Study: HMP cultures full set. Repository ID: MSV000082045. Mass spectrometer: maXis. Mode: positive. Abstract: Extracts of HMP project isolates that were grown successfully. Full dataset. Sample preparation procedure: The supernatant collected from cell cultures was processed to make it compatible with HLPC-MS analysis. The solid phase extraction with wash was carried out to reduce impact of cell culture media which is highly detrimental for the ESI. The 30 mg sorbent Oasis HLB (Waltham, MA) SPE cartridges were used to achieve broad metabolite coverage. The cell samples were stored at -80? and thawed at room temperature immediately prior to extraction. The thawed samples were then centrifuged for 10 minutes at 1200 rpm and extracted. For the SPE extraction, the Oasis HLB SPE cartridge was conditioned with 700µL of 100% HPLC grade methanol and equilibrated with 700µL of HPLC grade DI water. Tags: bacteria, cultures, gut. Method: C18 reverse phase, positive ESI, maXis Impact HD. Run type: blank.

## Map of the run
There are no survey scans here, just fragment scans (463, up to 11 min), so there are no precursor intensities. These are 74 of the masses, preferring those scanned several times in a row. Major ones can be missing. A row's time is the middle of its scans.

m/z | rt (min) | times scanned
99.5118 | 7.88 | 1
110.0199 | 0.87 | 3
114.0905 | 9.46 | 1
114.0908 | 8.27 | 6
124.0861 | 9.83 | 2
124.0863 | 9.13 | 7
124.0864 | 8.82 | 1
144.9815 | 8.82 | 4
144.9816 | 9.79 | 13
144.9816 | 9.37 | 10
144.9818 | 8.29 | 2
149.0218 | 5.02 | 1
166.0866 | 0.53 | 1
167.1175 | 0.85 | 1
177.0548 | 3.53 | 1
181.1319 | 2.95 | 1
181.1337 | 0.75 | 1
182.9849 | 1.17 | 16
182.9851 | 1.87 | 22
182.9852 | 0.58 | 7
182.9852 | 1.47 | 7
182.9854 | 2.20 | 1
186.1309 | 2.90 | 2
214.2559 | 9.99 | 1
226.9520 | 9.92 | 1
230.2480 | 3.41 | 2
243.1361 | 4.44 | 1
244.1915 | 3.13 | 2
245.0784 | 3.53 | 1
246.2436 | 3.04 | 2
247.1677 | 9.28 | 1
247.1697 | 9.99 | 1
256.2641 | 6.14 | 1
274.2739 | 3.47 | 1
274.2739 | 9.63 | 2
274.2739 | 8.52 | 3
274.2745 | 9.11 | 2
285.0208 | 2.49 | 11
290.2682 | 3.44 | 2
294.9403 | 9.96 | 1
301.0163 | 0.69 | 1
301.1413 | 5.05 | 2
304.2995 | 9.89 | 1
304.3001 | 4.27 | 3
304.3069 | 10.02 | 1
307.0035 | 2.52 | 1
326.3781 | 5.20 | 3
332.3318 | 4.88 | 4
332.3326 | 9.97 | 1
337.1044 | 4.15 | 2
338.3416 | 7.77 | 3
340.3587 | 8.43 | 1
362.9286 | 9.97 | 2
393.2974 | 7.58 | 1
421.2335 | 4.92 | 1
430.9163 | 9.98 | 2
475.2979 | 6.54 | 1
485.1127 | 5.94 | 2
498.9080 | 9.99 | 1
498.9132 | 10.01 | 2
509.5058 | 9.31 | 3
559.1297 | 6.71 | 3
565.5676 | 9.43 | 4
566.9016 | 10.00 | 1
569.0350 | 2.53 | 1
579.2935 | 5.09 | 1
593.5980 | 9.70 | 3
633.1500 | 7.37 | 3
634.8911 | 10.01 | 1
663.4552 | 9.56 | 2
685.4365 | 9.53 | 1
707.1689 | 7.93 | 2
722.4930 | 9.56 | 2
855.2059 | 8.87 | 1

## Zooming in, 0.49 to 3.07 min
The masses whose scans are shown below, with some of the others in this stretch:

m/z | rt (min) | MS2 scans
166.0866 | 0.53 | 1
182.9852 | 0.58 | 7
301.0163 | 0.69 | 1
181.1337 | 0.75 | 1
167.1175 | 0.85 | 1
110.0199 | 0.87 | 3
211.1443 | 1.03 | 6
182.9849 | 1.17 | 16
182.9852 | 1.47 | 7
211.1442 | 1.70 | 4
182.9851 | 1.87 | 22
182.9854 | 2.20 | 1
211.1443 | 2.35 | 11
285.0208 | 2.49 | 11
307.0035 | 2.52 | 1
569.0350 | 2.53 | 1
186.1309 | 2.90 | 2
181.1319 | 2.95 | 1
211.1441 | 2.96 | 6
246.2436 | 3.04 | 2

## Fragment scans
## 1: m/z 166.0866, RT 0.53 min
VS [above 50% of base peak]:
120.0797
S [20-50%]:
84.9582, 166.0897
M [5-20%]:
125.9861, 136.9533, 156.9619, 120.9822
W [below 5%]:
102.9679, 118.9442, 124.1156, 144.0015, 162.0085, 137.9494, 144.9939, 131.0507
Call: [M+H]+ of C9H11NO2, probably Phenylalanine, NC(Cc1ccccc1)C(=O)O. A better scan would help confirm this. (p = 0.79).
Candidates for C9H11NO2 [M+H]+, with the chance of each:
  Phenylalanine, NC(Cc1ccccc1)C(=O)O: 79%
  none of these: 21%

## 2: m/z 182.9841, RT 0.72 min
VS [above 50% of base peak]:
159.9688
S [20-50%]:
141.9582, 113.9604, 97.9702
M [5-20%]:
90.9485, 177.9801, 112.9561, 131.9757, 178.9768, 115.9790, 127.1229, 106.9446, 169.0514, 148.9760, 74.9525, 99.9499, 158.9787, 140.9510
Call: Likely inorganic or metal-containing ion. (p = 0.80)

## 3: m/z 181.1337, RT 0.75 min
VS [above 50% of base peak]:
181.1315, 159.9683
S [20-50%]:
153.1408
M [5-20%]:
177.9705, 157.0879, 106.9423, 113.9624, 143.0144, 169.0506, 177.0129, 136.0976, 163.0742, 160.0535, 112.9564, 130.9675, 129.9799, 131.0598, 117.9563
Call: Tentative composition C10H17N2O+. A better scan would help confirm this. Some main peaks are unassigned, so the spectrum may be mixed.

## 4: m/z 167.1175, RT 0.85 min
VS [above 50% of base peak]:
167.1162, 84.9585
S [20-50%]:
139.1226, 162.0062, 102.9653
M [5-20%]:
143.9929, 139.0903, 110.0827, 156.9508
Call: Tentative composition C9H15N2O+. A better scan would help confirm this.

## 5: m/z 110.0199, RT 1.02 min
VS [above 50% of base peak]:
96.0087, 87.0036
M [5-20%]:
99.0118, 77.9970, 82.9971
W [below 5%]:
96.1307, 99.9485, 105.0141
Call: Likely inorganic or metal-containing ion. A better scan would help confirm this. (p = 0.90)

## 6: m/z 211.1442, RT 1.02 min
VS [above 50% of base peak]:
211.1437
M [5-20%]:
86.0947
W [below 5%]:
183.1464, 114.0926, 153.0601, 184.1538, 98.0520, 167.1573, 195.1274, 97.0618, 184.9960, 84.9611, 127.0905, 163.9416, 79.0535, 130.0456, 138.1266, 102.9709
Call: Fragment formulas: 138.1266 C9H16N+, 79.0535 C6H7+. Ion formula C11H19N2O2+; adduct and structure open.

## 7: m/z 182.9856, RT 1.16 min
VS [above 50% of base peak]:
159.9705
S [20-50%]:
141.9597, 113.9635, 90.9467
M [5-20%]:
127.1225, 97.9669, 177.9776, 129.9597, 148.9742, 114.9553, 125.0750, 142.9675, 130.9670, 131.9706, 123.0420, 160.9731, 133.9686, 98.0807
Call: Likely inorganic or metal-containing ion. (p = 0.80)

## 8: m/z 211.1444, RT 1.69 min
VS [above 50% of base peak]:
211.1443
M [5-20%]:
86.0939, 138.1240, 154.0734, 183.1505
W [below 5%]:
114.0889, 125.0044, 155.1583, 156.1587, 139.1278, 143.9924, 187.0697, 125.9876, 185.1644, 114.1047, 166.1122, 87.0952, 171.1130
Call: Tentative composition C11H19N2O2+.

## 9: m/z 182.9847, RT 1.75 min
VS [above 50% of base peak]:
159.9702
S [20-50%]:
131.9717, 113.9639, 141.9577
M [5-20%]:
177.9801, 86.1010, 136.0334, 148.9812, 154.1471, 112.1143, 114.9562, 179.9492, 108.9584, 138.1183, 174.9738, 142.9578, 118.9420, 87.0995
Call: Likely inorganic or metal-containing ion. A better scan would help confirm this. (p = 0.78)

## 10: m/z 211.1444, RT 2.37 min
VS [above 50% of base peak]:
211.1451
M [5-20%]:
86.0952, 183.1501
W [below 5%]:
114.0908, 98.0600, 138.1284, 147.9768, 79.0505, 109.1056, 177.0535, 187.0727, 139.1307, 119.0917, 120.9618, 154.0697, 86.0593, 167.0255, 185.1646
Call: Peaks explained: 183.1501 C10H19N2O+, 114.0908 C6H12NO+, 98.0600 C5H8NO+, 86.0952 C5H12N+. C11H19N2O2+; most likely C11H18N2O2 as [M+H]+. No structure assigned. (p = 0.81). Likely class: Carboxylic acids and derivatives.
Candidates for C11H18N2O2 [M+H]+, with the chance of each:
  Cyclo(proline-leucine), CC(C)CC1NC(=O)C2CCCN2C1=O: 32%
  CCCCC1NC(=O)C2CCCN2C1=O: 7%
  none of these: 61%

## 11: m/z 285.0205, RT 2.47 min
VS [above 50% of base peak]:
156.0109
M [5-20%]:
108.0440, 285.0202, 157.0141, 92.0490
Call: Assigned ions: 156.0109 C6H6NO2S+, 108.0440 C6H6NO+. [M+H]+, C10H9ClN4O2S, Nc1ccc(S(=O)(=O)Nc2ccc(Cl)nn2)cc1, Sulfachloropyridazine [level 2]

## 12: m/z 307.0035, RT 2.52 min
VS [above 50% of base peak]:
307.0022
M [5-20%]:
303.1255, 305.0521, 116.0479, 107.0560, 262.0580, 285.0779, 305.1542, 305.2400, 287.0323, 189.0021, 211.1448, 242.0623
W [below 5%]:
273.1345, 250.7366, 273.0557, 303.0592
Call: Comes out with scan 11, and the two masses fit one molecule, C10H9ClN4O2S, as [M+H]+ there and [M+Na]+ here. So this ion is probably C10H9ClN4NaO2S+.

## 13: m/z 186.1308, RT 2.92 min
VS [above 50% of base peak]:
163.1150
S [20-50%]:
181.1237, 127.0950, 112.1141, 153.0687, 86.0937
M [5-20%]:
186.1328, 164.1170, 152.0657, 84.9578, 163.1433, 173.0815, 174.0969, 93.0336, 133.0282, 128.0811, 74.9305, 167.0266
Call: No annotation.

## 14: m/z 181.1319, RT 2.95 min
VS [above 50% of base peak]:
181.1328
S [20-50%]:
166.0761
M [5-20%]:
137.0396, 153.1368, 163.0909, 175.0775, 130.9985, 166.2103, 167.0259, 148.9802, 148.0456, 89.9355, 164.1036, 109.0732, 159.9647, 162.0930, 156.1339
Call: Tentative composition C10H17N2O+. A better scan would help confirm this.

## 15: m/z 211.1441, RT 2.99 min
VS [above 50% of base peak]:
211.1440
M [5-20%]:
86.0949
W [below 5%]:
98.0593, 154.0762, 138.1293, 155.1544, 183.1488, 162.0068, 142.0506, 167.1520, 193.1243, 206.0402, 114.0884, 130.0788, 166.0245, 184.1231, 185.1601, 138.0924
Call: Peaks explained: 183.1488 C10H19N2O+, 155.1544 C9H19N2+, 98.0593 C5H8NO+. Ion formula C11H19N2O2+; adduct and structure open.

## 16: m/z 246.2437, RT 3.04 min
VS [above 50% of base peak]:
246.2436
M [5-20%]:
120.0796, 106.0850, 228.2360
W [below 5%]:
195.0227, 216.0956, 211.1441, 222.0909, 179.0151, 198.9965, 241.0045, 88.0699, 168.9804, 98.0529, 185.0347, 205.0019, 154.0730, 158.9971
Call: Ion formula C14H32NO2+; adduct and structure open. A better scan would help confirm this.

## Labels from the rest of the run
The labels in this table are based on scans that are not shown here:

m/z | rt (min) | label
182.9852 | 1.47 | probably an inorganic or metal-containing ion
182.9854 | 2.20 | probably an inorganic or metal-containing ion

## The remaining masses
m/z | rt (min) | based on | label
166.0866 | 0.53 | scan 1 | likely Phenylalanine, C9H11NO2 [M+H]+
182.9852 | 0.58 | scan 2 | probably an inorganic or metal-containing ion
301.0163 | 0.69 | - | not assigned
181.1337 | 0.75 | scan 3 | tentatively C10H17N2O+ (the spectrum may be mixed)
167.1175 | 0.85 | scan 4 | tentatively C9H15N2O+
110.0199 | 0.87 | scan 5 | probably an inorganic or metal-containing ion
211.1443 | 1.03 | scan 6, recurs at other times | probably C11H19N2O2+ (perhaps background, or a peak's tail)
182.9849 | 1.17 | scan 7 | probably an inorganic or metal-containing ion
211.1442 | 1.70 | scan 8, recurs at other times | tentatively C11H19N2O2+ (perhaps background, or a peak's tail)
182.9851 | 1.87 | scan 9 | probably an inorganic or metal-containing ion
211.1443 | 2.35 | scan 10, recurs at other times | probably C11H18N2O2 [M+H]+ (perhaps background, or a peak's tail)
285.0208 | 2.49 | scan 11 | putatively Sulfachloropyridazine, C10H9ClN4O2S [M+H]+, often an added standard
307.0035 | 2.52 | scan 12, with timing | probably [M+Na]+ of the molecule that gives 285.0208 (putatively Sulfachloropyridazine), often an added standard
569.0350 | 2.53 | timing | probably [2M+H]+ of the molecule that gives 285.0208 (putatively Sulfachloropyridazine), often an added standard
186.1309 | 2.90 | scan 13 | not assigned
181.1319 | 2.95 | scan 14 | tentatively C10H17N2O+
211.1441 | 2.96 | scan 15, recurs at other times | probably C11H19N2O2+ (perhaps background, or a peak's tail)
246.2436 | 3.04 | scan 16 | probably C14H32NO2+

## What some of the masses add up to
- At 2.49 min, 3 masses probably come from one molecule, putatively Sulfachloropyridazine (C10H9ClN4O2S), often an added standard: 285.0208 [M+H]+, 307.0035 [M+Na]+ and 569.0350 [2M+H]+.